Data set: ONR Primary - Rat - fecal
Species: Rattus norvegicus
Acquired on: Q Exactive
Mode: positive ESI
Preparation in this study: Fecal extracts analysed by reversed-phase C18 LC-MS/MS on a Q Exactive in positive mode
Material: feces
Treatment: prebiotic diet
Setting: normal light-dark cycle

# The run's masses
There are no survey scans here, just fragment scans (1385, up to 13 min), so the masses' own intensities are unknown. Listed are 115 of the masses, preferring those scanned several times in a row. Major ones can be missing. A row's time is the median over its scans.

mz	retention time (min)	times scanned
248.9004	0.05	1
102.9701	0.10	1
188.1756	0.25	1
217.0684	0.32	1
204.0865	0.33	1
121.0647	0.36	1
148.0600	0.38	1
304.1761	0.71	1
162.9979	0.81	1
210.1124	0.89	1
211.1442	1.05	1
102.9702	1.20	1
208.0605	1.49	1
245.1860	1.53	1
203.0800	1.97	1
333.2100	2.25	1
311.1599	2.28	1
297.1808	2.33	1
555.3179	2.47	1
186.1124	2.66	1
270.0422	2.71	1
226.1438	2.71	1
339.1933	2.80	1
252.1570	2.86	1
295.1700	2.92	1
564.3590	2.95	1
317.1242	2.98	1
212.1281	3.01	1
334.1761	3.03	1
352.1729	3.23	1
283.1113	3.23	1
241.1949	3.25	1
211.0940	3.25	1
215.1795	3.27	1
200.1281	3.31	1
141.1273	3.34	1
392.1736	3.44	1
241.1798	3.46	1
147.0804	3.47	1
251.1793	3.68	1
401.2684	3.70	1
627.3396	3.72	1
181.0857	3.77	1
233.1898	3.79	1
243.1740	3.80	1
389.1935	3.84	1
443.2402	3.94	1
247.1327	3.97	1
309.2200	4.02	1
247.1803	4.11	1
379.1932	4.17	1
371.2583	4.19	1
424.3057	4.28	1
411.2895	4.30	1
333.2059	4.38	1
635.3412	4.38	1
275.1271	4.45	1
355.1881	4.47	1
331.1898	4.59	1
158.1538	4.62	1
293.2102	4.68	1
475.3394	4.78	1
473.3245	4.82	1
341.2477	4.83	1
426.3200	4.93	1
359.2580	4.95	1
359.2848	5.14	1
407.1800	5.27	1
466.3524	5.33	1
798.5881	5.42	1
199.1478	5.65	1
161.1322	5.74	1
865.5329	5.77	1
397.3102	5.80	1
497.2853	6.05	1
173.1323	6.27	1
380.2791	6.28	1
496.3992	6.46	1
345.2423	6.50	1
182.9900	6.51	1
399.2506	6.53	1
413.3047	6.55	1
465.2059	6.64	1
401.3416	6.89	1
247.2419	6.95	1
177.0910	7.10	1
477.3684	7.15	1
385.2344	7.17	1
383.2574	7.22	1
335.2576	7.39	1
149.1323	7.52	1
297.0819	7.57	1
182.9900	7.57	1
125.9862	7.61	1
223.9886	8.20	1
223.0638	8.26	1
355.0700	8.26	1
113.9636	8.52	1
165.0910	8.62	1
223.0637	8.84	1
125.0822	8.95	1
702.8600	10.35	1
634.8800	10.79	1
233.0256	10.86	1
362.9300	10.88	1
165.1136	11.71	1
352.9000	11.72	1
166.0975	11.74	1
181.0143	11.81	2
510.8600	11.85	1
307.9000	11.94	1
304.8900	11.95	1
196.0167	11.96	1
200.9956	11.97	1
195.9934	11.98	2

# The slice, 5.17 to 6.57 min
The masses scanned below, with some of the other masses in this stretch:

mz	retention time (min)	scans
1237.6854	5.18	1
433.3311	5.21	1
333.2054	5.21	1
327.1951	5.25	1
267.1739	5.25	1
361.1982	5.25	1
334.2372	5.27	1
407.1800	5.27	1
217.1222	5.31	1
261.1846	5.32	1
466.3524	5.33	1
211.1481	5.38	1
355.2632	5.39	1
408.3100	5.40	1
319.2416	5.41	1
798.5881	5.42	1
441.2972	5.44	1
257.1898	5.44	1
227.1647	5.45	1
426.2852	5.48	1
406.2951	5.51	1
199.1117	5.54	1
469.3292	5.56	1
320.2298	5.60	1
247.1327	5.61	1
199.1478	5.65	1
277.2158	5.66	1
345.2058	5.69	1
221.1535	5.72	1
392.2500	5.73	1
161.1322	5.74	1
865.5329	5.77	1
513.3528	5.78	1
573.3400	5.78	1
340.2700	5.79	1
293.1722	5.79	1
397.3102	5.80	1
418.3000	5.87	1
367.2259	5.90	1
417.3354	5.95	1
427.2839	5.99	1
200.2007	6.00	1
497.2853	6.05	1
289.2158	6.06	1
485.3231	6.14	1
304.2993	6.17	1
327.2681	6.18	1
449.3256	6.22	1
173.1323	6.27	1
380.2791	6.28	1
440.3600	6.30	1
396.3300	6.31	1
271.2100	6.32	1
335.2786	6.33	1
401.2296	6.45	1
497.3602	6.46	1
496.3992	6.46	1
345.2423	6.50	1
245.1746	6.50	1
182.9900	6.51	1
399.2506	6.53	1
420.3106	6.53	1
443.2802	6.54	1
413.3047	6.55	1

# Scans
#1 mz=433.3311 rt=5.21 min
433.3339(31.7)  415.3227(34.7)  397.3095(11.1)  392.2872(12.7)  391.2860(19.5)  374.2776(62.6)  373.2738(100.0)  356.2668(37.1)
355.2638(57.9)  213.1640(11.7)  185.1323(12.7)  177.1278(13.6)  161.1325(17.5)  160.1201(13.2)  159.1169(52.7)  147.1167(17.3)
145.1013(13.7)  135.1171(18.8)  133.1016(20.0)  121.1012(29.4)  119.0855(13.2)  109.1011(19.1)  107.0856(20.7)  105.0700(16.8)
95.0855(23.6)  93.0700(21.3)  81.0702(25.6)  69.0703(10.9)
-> The ion is C27H45O4+. Another ion of the same compound would help confirm this. Confidence 0.95.
Fragment ions: 433.3339: precursor; 415.3227: C27H43O3+; 397.3095: C27H41O2+; 391.2860: C24H39O4+; 373.2738: C24H37O3+; 355.2638: C24H35O2+; 213.1640: C16H21+; 185.1323: C14H17+; 177.1278: C12H17O+; 161.1325: C12H17+; 159.1169: C12H15+; 147.1167: C11H15+; 145.1013: C11H13+; 135.1171: C10H15+; 133.1016: C10H13+; 121.1012: C9H13+; 119.0855: C9H11+; 109.1011: C8H13+; 107.0856: C8H11+; 105.0700: C8H9+; 95.0855: C7H11+; 93.0700: C7H9+; 81.0702: C6H9+; 69.0703: C5H9+

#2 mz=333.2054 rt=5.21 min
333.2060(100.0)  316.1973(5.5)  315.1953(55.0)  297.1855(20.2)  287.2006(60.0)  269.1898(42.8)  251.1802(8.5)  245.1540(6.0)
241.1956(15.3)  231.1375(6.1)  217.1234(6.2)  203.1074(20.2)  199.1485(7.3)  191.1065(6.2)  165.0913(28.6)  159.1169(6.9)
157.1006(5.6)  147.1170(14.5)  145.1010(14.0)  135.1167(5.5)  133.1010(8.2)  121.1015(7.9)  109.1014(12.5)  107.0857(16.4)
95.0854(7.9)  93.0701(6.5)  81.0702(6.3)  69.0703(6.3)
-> Level 3: related to the [M+H]+ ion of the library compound, C=CC1(C)CC(O)C2(CCC3C(C)(C(=O)O)CCCC3(C)C2=O)C1, with -H2 (-2.0157 Da). 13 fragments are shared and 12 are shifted. Formula C20H28O4, [M+H]+. Treat the relationship as a lead only.
Fragment ions: 333.2060: precursor; 315.1953: C20H27O3+; 297.1855: C20H25O2+; 287.2006: C19H27O2+; 269.1898: C19H25O+; 251.1802: C19H23+; 241.1956: C18H25+; 191.1065: C12H15O2+; 159.1169: C12H15+; 157.1006: C12H13+; 147.1170: C11H15+; 145.1010: C11H13+; 135.1167: C10H15+; 133.1010: C10H13+; 121.1015: C9H13+; 109.1014: C8H13+; 107.0857: C8H11+

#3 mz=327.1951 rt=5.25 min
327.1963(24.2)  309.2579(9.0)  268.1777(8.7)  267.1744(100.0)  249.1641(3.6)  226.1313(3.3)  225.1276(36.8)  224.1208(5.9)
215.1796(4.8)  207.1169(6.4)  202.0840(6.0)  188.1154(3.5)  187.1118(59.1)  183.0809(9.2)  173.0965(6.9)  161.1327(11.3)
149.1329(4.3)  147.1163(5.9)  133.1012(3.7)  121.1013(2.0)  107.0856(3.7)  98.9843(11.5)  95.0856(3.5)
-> The ion is C21H27O3+. Confidence 1.00.
Structure candidates, most likely first: COC(=O)C1(C)CCCC2(C)C1=CC(=O)c1cc(C(C)C)ccc12 as [M+H]+, p=20%; COC(=O)C1(C)CCCC2(C)c3ccc(C(C)C)cc3C(=O)C(O)C12 as [M+H-H2O]+, p=13%; something else, p=67%
Fragment ions: 327.1963: precursor; 267.1744: C19H23O+; 225.1276: C16H17O+; 215.1796: C16H23+; 207.1169: C16H15+; 187.1118: C13H15O+; 183.0809: C13H11O+; 173.0965: C12H13O+; 161.1327: C12H17+; 149.1329: C11H17+; 147.1163: C11H15+

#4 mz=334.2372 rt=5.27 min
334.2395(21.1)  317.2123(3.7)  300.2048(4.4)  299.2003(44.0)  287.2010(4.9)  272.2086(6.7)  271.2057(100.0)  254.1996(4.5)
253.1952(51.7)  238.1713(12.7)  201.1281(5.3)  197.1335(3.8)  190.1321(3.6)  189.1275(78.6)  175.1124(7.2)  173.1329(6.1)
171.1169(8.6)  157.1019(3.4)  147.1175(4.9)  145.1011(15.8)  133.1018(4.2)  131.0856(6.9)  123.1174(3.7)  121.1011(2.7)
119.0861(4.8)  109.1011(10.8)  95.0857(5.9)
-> Likely formula C20H28O3 ([M+NH4]+, ion C20H32NO3+). Confidence 0.99.
Structure candidates for C20H28O3 [M+NH4]+, most likely first: CC(C)(O)c1ccc2c(c1)CCC1C(C)(C(=O)O)CCCC21C, p=18%; Majusanic acid E, CC(CO)c1ccc2c(c1)CCC1C(C)(C(=O)O)CCCC21C, p=6%; something else, p=76%
Fragment ions: 334.2395: precursor; 299.2003: C20H27O2+; 287.2010: C19H27O2+; 271.2057: C19H27O+; 253.1952: C19H25+; 238.1713: C18H22+•; 201.1281: C14H17O+; 189.1275: C13H17O+; 175.1124: C12H15O+; 173.1329: C13H17+; 171.1169: C13H15+; 147.1175: C11H15+; 145.1011: C11H13+; 133.1018: C10H13+; 131.0856: C10H11+; 119.0861: C9H11+; 109.1011: C8H13+; 95.0857: C7H11+

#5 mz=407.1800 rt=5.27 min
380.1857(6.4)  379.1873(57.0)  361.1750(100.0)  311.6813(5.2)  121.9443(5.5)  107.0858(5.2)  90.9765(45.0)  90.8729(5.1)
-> Losses from the precursor: CH2O2 to 361.1750. By mass alone: 107.0858 C8H11+.

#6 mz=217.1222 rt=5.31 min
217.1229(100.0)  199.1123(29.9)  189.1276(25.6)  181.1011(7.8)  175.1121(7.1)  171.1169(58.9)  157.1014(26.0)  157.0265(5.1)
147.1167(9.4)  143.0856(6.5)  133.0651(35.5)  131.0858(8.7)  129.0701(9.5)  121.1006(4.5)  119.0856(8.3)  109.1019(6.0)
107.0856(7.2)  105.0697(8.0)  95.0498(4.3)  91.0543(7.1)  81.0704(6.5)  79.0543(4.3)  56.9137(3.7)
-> The ion is C14H17O2+. Confidence 1.00.
Fragment ions: 217.1229: precursor; 199.1123: C14H15O+; 189.1276: C13H17O+; 181.1011: C14H13+; 175.1121: C12H15O+; 171.1169: C13H15+; 157.1014: C12H13+; 147.1167: C11H15+; 143.0856: C11H11+; 133.0651: C9H9O+; 131.0858: C10H11+; 129.0701: C10H9+; 121.1006: C9H13+; 119.0856: C9H11+; 109.1019: C8H13+; 107.0856: C8H11+; 105.0697: C8H9+; 95.0498: C6H7O+; 91.0543: C7H7+; 81.0704: C6H9+; 79.0543: C6H7+

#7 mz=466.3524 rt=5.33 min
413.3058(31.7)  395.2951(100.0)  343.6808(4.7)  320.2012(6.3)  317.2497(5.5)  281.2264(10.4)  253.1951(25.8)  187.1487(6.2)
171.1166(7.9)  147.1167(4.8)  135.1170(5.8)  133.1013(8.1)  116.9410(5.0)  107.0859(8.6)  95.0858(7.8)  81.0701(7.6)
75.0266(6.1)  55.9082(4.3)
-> Likely formula C27H44O5 ([M+NH4]+, ion C27H48NO5+). Confidence 0.92.
Structure candidates for C27H44O5 [M+NH4]+, most likely first: CC(=CCCC(C)C1CCC2C3C(O)CC4CC(O)CCC4(C)C3CC(O)C12C)C(=O)O, p=39%; C=CCC(CC(C)C1CCC2C3C(O)CC4CC(O)CCC4(C)C3CC(O)C12C)C(=O)O, p=5%; CC(C=CC(C)C1CCC2C1C(O)CC1C2C(O)CC2CC(O)CCC21C)C(C)C(=O)O, p=4%; something else, p=52%
Fragment ions: 413.3058: C27H41O3+; 395.2951: C27H39O2+; 253.1951: C19H25+; 187.1487: C14H19+; 171.1166: C13H15+; 147.1167: C11H15+; 135.1170: C10H15+; 133.1013: C10H13+; 107.0859: C8H11+; 95.0858: C7H11+; 81.0701: C6H9+

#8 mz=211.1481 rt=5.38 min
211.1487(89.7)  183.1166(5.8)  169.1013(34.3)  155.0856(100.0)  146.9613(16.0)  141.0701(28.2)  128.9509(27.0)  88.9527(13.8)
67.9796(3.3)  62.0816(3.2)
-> The ion is C16H19+. Confidence 0.98.
Fragment ions: 211.1487: precursor; 183.1166: C14H15+; 169.1013: C13H13+; 155.0856: C12H11+; 141.0701: C11H9+

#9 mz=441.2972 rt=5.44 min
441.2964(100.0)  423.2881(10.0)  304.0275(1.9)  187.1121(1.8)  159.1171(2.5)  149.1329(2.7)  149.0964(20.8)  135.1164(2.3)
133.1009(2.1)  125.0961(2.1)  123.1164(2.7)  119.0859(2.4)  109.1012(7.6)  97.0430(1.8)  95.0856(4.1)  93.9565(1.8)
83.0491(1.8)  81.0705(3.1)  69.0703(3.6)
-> [M+Na]+ of C26H42O4; best candidate, uncertain: Maxacalcitol, C=C1C(=CC=C2CCCC3(C)C2CCC3C(C)OCCC(C)(C)O)CC(O)CC1O. This scan alone may not settle the call. Confidence 0.55.
Structure candidates for C26H42O4 [M+Na]+, most likely first: Maxacalcitol, C=C1C(=CC=C2CCCC3(C)C2CCC3C(C)OCCC(C)(C)O)CC(O)CC1O, p=55%; CCC1C(=O)C2C3CCC(C(C)CCC(=O)O)C3(C)CCC2C2(C)CCC(O)CC12, p=7%; C=C1C(=CC=C2CCCC3(C)C2CCC3C(C)COCC(C)(C)O)CC(O)CC1O, p=4%; CC1OC(O)C2C1C(O)CC1C3(C)CCC4C(C)(C)CCCC4(C)C3CC(=O)C21C, p=3%; something else, p=31%
Fragment ions: 441.2964: precursor; 423.2881: C26H40NaO3+; 187.1121: C13H15O+; 159.1171: C12H15+; 149.1329: C11H17+; 149.0964: C10H13O+; 135.1164: C10H15+; 133.1009: C10H13+; 125.0961: C8H13O+; 123.1164: C9H15+; 119.0859: C9H11+; 109.1012: C8H13+; 95.0856: C7H11+; 83.0491: C5H7O+; 81.0705: C6H9+; 69.0703: C5H9+

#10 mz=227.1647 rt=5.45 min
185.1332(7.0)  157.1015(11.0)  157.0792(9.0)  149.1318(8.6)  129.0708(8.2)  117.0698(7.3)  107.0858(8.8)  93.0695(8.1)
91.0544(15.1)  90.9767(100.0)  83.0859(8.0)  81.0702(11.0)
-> The ion is C13H23O3+.

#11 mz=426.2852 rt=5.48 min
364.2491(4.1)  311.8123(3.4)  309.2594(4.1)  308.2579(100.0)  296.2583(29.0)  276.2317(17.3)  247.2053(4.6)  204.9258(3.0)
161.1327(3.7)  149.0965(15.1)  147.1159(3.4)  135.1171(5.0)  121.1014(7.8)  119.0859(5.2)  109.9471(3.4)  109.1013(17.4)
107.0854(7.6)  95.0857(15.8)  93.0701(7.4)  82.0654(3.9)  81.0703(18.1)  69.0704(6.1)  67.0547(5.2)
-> Ion formula probably C23H40NO6+. Confidence 0.70.
Fragment ions: 364.2491: C21H34NO4+; 308.2579: C19H34NO2+; 296.2583: C18H34NO2+; 276.2317: C18H30NO+; 247.2053: C17H27O+; 149.0965: C10H13O+; 135.1171: C10H15+; 121.1014: C9H13+; 119.0859: C9H11+; 109.1013: C8H13+; 107.0854: C8H11+; 95.0857: C7H11+; 93.0701: C7H9+; 81.0703: C6H9+; 69.0704: C5H9+; 67.0547: C5H7+

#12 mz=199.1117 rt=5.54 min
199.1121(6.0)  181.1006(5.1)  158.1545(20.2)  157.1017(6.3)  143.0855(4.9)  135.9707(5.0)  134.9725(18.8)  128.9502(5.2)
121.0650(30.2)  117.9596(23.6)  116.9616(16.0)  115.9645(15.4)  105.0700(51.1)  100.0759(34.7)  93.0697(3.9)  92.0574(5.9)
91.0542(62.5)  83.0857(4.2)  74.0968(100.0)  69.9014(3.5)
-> The ion is C14H15O+. Some main peaks are unassigned, so the spectrum may be mixed.

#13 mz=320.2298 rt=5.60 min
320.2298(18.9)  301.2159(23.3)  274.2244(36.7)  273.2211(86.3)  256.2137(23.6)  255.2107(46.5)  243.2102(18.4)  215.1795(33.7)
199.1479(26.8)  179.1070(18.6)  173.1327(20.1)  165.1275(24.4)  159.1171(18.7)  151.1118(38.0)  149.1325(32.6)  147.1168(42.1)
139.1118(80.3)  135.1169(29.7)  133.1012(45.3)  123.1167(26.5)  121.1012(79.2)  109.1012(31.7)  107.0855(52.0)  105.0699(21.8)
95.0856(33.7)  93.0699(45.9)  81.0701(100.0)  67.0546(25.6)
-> The ion is C20H31O3+. The selected precursor is its M+1 isotope peak. Confidence 0.97.

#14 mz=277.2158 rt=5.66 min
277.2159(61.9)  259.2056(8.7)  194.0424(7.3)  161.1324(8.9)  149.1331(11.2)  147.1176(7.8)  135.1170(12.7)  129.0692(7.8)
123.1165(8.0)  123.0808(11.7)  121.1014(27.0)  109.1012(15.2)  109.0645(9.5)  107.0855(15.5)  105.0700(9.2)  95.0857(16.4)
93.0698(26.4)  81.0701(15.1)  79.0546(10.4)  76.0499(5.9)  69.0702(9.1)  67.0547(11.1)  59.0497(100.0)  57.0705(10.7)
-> The ion is C18H29O2+. This scan alone may not settle the call. Confidence 0.97.
Fragment ions: 277.2159: precursor; 259.2056: C18H27O+; 161.1324: C12H17+; 149.1331: C11H17+; 147.1176: C11H15+; 135.1170: C10H15+; 129.0692: C10H9+; 123.1165: C9H15+; 123.0808: C8H11O+; 121.1014: C9H13+; 109.1012: C8H13+; 109.0645: C7H9O+; 107.0855: C8H11+; 105.0700: C8H9+; 95.0857: C7H11+; 93.0698: C7H9+; 81.0701: C6H9+; 79.0546: C6H7+; 69.0702: C5H9+; 67.0547: C5H7+; 59.0497: C3H7O+; 57.0705: C4H9+

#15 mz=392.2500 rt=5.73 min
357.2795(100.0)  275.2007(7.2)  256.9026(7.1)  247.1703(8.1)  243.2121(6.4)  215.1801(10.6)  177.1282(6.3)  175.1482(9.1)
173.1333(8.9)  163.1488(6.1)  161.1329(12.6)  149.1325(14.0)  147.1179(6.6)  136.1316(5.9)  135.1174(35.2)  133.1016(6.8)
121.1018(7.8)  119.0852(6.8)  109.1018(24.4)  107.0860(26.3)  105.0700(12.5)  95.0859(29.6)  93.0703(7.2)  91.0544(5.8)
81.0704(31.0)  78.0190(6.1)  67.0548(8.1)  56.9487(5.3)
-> By mass alone: 173.1333 C13H17+, 163.1488 C12H19+, 161.1329 C12H17+, 149.1325 C11H17+, 135.1174 C10H15+, 133.1016 C10H13+, 121.1018 C9H13+, 119.0852 C9H11+, 109.1018 C8H13+, 107.0860 C8H11+, 105.0700 C8H9+, 95.0859 C7H11+, 93.0703 C7H9+, 91.0544 C7H7+, 81.0704 C6H9+, 67.0548 C5H7+.

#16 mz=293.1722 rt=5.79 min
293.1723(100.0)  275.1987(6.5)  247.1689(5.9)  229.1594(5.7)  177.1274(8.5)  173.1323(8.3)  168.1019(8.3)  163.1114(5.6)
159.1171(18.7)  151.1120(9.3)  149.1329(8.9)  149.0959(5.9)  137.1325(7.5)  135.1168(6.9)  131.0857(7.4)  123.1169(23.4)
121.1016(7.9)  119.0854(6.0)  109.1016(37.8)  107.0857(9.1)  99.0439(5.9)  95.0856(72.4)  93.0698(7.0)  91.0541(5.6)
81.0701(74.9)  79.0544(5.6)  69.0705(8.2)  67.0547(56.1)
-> Ion formula probably C15H26NaO4+. This spectrum alone may not be enough to confirm it. Confidence 0.82.
Fragment ions: 293.1723: precursor; 177.1274: C12H17O+; 173.1323: C13H17+; 163.1114: C11H15O+; 159.1171: C12H15+; 151.1120: C10H15O+; 149.1329: C11H17+; 149.0959: C10H13O+; 137.1325: C10H17+; 135.1168: C10H15+; 131.0857: C10H11+; 123.1169: C9H15+; 121.1016: C9H13+; 119.0854: C9H11+; 109.1016: C8H13+; 107.0857: C8H11+; 99.0439: C5H7O2+; 95.0856: C7H11+; 93.0698: C7H9+; 91.0541: C7H7+; 81.0701: C6H9+; 79.0544: C6H7+; 69.0705: C5H9+; 67.0547: C5H7+

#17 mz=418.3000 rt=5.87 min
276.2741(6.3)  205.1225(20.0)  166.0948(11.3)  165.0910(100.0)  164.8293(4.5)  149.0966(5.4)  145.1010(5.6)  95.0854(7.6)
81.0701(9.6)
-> By mass alone: 149.0966 C10H13O+, 145.1010 C11H13+, 95.0854 C7H11+, 81.0701 C6H9+.

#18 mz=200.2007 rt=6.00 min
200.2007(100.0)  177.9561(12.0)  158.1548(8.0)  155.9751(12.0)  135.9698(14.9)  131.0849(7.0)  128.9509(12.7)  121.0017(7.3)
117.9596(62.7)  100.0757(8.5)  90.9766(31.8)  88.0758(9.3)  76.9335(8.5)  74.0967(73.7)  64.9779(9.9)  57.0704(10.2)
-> Likely formula C12H25NO ([M+H]+, ion C12H26NO+).

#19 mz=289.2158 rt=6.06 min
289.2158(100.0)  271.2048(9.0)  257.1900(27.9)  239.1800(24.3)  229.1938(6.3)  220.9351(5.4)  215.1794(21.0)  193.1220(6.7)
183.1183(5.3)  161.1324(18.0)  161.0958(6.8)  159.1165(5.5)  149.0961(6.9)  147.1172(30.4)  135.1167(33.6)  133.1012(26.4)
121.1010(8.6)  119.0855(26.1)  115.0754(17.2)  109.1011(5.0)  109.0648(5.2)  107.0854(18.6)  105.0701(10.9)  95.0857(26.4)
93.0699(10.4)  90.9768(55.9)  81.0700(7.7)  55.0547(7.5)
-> The ion is C19H29O2+. Confidence 1.00.
Fragment ions: 289.2158: precursor; 271.2048: C19H27O+; 257.1900: C18H25O+; 239.1800: C18H23+; 215.1794: C16H23+; 193.1220: C12H17O2+; 161.1324: C12H17+; 161.0958: C11H13O+; 159.1165: C12H15+; 149.0961: C10H13O+; 147.1172: C11H15+; 135.1167: C10H15+; 133.1012: C10H13+; 121.1010: C9H13+; 119.0855: C9H11+; 115.0754: C6H11O2+; 109.1011: C8H13+; 109.0648: C7H9O+; 107.0854: C8H11+; 105.0701: C8H9+; 95.0857: C7H11+; 93.0699: C7H9+; 81.0700: C6H9+; 55.0547: C4H7+

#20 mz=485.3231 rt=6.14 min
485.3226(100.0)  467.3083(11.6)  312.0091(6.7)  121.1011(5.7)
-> Ion formula probably C28H46NaO5+. Another ion of the same compound would help confirm this.

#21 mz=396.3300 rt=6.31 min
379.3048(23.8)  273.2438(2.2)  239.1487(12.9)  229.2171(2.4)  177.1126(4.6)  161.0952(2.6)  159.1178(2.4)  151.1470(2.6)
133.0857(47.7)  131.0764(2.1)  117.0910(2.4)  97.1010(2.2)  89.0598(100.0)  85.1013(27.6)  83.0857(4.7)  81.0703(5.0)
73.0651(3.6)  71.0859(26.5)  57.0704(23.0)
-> [M+NH4]+ of C20H42O6; a weak lead is 2-[2-[2-[2-(2-decoxyethoxy)ethoxy]ethoxy]ethoxy]ethanol, CCCCCCCCCCOCCOCCOCCOCCOCCO or something close to it. Confidence 0.52.
Fragment ions: 379.3048: C20H43O6+; 239.1487: C10H23O6+; 177.1126: C8H17O4+; 133.0857: C6H13O3+; 89.0598: C4H9O2+; 85.1013: C6H13+; 83.0857: C6H11+; 81.0703: C6H9+; 71.0859: C5H11+; 57.0704: C4H9+

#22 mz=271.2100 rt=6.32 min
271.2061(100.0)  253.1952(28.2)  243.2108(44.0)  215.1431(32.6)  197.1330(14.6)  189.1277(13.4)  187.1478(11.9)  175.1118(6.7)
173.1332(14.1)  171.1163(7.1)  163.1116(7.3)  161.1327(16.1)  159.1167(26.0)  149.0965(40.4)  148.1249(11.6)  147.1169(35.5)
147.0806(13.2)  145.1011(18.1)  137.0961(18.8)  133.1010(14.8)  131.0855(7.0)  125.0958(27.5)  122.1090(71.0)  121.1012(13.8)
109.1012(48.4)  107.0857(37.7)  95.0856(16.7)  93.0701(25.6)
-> By mass alone: 125.0958 C8H13O+, 109.1012 C8H13+, 95.0856 C7H11+.

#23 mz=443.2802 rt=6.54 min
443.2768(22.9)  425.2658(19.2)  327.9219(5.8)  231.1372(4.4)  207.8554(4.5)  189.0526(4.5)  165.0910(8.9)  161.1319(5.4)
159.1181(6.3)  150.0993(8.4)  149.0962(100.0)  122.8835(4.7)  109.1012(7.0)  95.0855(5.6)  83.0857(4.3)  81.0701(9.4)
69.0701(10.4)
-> By mass alone: 149.0962 C10H13O+, 109.1012 C8H13+, 95.0855 C7H11+, 81.0701 C6H9+, 69.0701 C5H9+.

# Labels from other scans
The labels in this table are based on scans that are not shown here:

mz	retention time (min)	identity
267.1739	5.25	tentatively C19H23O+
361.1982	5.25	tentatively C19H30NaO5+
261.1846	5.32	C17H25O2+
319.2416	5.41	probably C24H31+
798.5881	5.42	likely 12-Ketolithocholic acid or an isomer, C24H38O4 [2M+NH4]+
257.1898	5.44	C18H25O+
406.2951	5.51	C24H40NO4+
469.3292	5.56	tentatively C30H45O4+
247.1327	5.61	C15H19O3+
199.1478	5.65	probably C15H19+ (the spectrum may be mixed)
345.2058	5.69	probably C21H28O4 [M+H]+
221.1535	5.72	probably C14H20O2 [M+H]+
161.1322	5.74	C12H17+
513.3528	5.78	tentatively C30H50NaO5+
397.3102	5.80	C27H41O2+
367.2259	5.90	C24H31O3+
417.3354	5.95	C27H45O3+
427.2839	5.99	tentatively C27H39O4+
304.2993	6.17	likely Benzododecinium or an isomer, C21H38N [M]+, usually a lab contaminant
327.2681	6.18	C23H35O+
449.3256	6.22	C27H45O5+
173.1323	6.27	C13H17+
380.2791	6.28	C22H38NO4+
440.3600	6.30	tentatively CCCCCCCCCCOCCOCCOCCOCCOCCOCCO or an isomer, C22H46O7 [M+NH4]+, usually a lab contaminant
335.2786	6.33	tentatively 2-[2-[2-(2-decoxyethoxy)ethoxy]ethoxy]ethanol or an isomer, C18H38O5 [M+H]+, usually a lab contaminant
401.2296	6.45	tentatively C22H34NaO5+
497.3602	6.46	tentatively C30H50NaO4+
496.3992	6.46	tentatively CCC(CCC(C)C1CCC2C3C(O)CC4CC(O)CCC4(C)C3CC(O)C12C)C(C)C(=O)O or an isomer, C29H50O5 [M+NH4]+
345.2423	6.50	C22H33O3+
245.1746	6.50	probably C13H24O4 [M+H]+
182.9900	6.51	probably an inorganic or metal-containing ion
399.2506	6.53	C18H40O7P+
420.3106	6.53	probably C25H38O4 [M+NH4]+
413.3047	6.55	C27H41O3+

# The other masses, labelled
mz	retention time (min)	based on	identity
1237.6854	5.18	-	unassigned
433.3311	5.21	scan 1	probably C27H45O4+
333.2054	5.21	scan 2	probably C20H28O4 [M+H]+
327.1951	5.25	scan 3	C21H27O3+
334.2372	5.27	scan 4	probably C20H28O3 [M+NH4]+
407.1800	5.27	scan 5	unassigned
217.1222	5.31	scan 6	C14H17O2+
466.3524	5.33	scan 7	probably C27H44O5 [M+NH4]+
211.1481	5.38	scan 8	C16H19+
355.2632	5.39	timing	probably [M+H-2H2O]+ of the molecule that gives 798.5881 (likely 12-Ketolithocholic acid or an isomer)
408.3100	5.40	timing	probably [M+NH4]+ of the molecule that gives 798.5881 (likely 12-Ketolithocholic acid or an isomer)
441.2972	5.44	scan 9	tentatively Maxacalcitol, C26H42O4 [M+Na]+
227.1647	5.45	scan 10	probably C13H23O3+
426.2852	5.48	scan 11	tentatively C23H40NO6+
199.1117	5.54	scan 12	probably C14H15O+ (the spectrum may be mixed)
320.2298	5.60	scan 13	perhaps an isotope peak of C20H31O3+
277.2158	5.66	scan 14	probably C18H29O2+
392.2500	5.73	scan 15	unassigned
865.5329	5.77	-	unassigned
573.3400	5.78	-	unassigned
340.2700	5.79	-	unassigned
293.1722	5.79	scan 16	tentatively C15H26NaO4+
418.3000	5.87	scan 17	unassigned
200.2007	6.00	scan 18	probably C12H25NO [M+H]+
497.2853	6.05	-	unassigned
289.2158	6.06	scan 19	C19H29O2+
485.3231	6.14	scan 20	tentatively C28H46NaO5+
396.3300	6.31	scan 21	tentatively 2-[2-[2-[2-(2-decoxyethoxy)ethoxy]ethoxy]ethoxy]ethanol or an isomer, C20H42O6 [M+NH4]+, usually a lab contaminant
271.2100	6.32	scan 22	unassigned
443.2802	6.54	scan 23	unassigned

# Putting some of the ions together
- At 5.42 min, 3 masses probably come from one molecule, likely 12-Ketolithocholic acid or an isomer (C24H38O4): 798.5881 [2M+NH4]+, 408.3100 [M+NH4]+ and 355.2632 [M+H-2H2O]+.